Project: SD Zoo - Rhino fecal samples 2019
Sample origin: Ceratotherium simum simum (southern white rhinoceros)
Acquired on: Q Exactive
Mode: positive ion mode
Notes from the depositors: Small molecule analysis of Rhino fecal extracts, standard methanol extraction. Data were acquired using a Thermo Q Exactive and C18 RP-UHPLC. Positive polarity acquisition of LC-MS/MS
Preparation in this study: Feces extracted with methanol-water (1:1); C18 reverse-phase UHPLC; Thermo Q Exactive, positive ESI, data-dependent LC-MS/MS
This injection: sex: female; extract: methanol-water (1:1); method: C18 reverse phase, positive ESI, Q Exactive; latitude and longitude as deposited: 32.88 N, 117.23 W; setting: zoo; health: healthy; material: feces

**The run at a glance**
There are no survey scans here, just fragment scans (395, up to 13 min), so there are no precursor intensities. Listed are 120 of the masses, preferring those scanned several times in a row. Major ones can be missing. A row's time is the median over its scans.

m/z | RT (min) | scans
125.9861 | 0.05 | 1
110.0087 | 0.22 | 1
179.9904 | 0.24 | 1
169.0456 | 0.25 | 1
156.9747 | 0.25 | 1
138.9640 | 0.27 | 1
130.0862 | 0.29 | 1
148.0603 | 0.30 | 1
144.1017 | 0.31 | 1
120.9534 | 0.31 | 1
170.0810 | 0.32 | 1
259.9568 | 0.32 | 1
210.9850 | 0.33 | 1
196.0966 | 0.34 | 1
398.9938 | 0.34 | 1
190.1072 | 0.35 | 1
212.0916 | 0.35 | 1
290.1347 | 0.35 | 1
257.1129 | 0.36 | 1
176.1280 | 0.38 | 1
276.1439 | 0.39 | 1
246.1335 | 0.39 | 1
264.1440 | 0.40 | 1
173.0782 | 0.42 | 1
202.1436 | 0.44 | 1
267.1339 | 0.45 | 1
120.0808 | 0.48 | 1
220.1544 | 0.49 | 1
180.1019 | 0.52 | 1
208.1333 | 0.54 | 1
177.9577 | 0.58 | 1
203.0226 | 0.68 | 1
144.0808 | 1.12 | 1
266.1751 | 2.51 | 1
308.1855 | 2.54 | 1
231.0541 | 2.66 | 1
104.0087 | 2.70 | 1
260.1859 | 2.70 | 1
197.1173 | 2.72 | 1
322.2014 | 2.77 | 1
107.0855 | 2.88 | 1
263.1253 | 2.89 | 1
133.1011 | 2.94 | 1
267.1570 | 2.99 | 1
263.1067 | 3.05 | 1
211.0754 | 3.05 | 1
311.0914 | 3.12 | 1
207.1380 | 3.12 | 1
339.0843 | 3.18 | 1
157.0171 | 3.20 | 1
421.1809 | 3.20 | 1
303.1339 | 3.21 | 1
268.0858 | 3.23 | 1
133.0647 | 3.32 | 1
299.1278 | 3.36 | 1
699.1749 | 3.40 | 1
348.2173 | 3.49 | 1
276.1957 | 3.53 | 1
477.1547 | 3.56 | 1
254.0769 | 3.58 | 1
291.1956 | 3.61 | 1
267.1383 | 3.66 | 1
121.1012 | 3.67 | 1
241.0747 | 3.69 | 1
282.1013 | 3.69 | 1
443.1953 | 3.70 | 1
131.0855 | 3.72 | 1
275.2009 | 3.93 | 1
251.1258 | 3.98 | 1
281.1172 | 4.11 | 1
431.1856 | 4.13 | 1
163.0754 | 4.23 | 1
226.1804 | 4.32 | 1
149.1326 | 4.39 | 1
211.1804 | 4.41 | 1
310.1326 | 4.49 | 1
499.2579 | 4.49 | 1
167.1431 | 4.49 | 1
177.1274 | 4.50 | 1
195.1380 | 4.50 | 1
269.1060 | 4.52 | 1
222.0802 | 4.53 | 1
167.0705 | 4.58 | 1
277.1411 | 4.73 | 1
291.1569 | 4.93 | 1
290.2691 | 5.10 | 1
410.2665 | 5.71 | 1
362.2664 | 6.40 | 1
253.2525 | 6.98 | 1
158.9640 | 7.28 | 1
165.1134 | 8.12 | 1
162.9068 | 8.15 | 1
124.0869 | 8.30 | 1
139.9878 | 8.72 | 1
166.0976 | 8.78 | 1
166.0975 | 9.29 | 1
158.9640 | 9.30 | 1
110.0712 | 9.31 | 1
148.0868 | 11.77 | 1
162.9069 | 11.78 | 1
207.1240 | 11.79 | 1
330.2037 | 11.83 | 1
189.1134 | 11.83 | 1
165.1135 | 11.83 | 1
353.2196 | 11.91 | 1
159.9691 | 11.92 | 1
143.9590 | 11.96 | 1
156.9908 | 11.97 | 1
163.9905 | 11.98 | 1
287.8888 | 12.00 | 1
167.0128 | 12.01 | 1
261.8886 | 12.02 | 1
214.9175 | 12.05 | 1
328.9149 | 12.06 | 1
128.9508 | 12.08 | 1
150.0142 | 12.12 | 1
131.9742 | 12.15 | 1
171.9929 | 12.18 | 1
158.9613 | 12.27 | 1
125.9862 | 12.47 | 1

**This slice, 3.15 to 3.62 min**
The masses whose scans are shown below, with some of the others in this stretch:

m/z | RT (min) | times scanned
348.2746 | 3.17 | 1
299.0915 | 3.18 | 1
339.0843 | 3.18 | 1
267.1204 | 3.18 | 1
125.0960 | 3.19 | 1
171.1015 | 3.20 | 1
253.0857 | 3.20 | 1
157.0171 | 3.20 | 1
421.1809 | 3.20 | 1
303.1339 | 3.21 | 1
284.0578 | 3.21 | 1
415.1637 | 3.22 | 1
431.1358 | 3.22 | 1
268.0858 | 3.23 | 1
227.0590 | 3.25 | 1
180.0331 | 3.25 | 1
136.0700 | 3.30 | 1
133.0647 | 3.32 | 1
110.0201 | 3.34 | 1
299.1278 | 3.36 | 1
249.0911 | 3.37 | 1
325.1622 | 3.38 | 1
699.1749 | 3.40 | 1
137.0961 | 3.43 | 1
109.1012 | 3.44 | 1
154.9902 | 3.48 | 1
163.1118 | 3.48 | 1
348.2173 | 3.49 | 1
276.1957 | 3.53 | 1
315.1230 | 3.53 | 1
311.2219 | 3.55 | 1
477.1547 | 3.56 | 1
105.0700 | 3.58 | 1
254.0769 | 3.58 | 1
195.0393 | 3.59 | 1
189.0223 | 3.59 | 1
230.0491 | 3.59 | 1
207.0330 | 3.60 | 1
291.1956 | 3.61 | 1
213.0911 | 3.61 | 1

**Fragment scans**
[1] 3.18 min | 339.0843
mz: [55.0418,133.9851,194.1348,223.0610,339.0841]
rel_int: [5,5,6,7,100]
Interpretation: Best ion formula, uncertain: C17H16NaO6+. A better scan would help confirm this.
Annotated peaks:
- 223.0610: C11H11O5+
- 339.0841: C17H16NaO6+ (precursor)

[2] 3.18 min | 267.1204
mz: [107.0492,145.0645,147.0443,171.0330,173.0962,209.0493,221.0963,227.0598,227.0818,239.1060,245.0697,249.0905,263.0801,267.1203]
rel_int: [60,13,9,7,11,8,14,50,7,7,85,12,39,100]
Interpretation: Composition C12H20NaO5+; not identified further. This ion alone may not settle the call.

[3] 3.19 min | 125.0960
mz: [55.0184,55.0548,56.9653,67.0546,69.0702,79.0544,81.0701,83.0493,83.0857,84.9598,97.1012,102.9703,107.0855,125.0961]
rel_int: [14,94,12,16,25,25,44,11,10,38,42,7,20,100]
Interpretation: C8H13O+; most likely C8H12O as [M+H]+. No structure assigned.
Annotated peaks:
- 55.0184: C3H3O+
- 55.0548: C4H7+
- 67.0546: C5H7+
- 69.0702: C5H9+
- 79.0544: C6H7+
- 81.0701: C6H9+
- 83.0493: C5H7O+
- 83.0857: C6H11+
- 97.1012: C7H13+
- 107.0855: C8H11+
- 125.0961: C8H13O+ (precursor)

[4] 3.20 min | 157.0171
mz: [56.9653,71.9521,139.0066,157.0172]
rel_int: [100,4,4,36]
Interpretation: Reads as inorganic or metal-containing ion.

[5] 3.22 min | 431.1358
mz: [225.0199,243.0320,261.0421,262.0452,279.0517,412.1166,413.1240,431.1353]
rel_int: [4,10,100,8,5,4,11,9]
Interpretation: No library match. Candidate ion formulas, none certain: C18H24N4NaO5S+, score 0.08.

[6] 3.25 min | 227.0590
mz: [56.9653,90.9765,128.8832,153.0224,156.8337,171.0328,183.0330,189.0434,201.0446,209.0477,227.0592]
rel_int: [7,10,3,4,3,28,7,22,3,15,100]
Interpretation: Reads as metal adduct ion.

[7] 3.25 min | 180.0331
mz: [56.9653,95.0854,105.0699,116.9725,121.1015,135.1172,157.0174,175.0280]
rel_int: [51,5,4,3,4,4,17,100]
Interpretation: Likely calcium adduct ion: CaC7H10NO2+.

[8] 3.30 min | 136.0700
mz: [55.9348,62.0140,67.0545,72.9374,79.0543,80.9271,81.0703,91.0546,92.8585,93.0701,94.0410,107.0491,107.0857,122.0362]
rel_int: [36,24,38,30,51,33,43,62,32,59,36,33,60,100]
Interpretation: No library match. Formula: undetermined.

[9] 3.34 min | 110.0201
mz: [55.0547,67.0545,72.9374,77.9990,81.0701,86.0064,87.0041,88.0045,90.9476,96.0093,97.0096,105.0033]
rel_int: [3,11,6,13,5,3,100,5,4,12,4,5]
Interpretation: Reads as inorganic or metal-containing ion. A better scan would help confirm this.

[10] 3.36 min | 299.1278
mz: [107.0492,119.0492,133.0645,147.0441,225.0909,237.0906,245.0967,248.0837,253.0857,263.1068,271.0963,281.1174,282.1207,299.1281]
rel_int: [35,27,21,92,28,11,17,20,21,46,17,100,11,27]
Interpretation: [M+H]+ of C18H18O4, probably Enterolactone, O=C1OCC(Cc2cccc(O)c2)C1Cc1cccc(O)c1.
Candidates for C18H18O4 [M+H]+, with the chance of each:
- Enterolactone, O=C1OCC(Cc2cccc(O)c2)C1Cc1cccc(O)c1 (0.74)
- none of these (0.26)
Annotated peaks:
- 107.0492: C7H7O+
- 119.0492: C8H7O+
- 133.0645: C9H9O+
- 147.0441: C9H7O2+
- 225.0909: C15H13O2+
- 237.0906: C16H13O2+
- 245.0967: C18H13O+
- 248.0837: C17H12O2+•
- 253.0857: C16H13O3+
- 263.1068: C18H15O2+
- 271.0963: C16H15O4+
- 281.1174: C18H17O3+
- 299.1281: C18H19O4+ (precursor)

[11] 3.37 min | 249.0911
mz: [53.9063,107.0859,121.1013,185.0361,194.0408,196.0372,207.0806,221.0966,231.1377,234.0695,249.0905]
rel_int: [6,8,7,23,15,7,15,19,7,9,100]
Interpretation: Composition C17H13O2+; not identified further. A better scan would help confirm this.

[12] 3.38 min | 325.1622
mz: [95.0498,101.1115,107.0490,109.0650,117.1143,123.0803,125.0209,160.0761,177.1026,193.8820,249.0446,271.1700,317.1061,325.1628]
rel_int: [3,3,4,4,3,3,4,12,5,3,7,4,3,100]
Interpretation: Best ion formula, uncertain: C15H26NaO6+. A better scan would help confirm this.

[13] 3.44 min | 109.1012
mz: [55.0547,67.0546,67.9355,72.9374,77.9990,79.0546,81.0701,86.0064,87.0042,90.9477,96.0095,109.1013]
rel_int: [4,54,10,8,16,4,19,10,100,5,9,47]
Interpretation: Composition C8H13+; not identified further.

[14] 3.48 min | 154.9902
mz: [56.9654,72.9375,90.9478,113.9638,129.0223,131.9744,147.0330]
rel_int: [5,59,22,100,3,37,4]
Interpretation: Reads as inorganic or metal-containing ion.

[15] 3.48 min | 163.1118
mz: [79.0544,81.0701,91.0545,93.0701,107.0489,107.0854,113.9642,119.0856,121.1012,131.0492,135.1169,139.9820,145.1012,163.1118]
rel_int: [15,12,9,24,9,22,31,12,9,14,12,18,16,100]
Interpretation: Composition C11H15O+; not identified further.
Annotated peaks:
- 79.0544: C6H7+
- 81.0701: C6H9+
- 91.0545: C7H7+
- 93.0701: C7H9+
- 107.0489: C7H7O+
- 107.0854: C8H11+
- 119.0856: C9H11+
- 121.1012: C9H13+
- 135.1169: C10H15+
- 145.1012: C11H13+
- 163.1118: C11H15O+ (precursor)

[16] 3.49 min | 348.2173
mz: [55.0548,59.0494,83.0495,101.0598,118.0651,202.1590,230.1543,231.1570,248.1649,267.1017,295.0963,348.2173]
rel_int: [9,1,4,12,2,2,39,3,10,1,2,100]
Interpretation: Best ion formula, uncertain: C20H30NO4+.
Candidates for C20H30NO4 [M]+, with the chance of each:
- O=C(O)CCCCCCCC=Cc1cccc[n+]1CCCCC(=O)O (in silico) (0.13)
- O=C(O)CCCCCCCC=Cc1ccc[n+](CCCCC(=O)O)c1 (in silico) (0.04)
- none of these (0.83)
Annotated peaks:
- 55.0548: C4H7+
- 83.0495: C5H7O+
- 101.0598: C5H9O2+
- 118.0651: C8H8N+
- 202.1590: C14H20N+
- 230.1543: C15H20NO+
- 248.1649: C15H22NO2+
- 348.2173: C20H30NO4+ (precursor)

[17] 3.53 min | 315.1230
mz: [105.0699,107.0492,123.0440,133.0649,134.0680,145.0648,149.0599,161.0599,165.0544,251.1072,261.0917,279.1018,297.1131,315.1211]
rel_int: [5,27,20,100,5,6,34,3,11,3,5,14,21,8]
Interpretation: C18H19O5+; most likely C18H18O5 as [M+H]+. No structure assigned. Likely class: Furanoid lignans.
Candidates for C18H18O5 [M+H]+, with the chance of each:
- 5-Hydroxyenterolactone, O=C1OCC(Cc2cccc(O)c2)C1Cc1cc(O)cc(O)c1 (0.26)
- 4'-Hydroxyenterolactone, O=C1OCC(Cc2ccc(O)c(O)c2)C1Cc1cccc(O)c1 (0.10)
- 4-Hydroxyenterolactone, O=C1OCC(Cc2cccc(O)c2)C1Cc1ccc(O)c(O)c1 (0.08)
- 6'-Hydroxyenterolactone, O=C1OCC(Cc2cc(O)ccc2O)C1Cc1cccc(O)c1 (0.04)
- 6-Hydroxyenterolactone, O=C1OCC(Cc2cccc(O)c2)C1Cc1cc(O)ccc1O (0.04)
- none of these (0.48)
Annotated peaks:
- 105.0699: C8H9+
- 107.0492: C7H7O+
- 123.0440: C7H7O2+
- 133.0649: C9H9O+
- 145.0648: C10H9O+
- 149.0599: C9H9O2+
- 165.0544: C9H9O3+
- 261.0917: C18H13O2+
- 279.1018: C18H15O3+
- 297.1131: C18H17O4+
- 315.1211: C18H19O5+ (precursor)

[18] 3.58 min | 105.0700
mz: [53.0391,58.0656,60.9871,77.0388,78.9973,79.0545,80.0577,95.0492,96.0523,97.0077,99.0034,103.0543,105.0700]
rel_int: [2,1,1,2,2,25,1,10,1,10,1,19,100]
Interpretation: Composition C8H9+; not identified further. A better scan would help confirm this.

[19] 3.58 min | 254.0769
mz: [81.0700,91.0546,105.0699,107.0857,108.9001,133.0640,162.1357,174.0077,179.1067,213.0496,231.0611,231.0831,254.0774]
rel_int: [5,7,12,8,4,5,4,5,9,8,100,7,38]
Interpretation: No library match. Formula: undetermined. Small ions: 105.0699 C8H9+.

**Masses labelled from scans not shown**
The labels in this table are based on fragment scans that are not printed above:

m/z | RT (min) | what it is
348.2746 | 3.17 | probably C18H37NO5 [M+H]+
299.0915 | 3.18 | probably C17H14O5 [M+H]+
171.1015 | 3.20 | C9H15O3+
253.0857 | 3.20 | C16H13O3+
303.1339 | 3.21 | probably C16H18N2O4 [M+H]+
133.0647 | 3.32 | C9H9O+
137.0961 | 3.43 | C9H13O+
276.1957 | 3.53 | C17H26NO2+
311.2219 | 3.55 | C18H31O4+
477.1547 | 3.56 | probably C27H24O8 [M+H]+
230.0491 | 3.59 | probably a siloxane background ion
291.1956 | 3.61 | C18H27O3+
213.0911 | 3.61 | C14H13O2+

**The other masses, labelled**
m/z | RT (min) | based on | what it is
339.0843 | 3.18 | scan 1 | tentatively C17H16NaO6+
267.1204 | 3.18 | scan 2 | probably C12H20NaO5+
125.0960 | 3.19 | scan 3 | probably C8H12O [M+H]+
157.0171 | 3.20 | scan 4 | probably an inorganic or metal-containing ion
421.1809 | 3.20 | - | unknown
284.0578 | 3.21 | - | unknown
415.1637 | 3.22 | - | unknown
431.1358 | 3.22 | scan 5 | unknown
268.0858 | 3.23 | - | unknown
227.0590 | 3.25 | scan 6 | probably a metal adduct ion
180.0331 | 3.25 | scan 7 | probably a calcium adduct ion
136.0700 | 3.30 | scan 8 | unknown
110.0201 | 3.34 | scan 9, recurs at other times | probably an inorganic or metal-containing ion (perhaps background, or a peak's tail)
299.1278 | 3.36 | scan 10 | likely Enterolactone, C18H18O4 [M+H]+
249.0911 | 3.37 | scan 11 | probably C17H13O2+
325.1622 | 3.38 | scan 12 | tentatively C15H26NaO6+
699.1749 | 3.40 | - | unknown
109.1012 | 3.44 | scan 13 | probably C8H13+
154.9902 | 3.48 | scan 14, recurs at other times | probably an inorganic or metal-containing ion (perhaps background, or a peak's tail)
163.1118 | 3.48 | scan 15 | C11H15O+
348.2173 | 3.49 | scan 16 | tentatively C20H30NO4+
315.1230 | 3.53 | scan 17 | probably C18H18O5 [M+H]+
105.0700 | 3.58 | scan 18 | probably C8H9+
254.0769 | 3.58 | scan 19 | unknown
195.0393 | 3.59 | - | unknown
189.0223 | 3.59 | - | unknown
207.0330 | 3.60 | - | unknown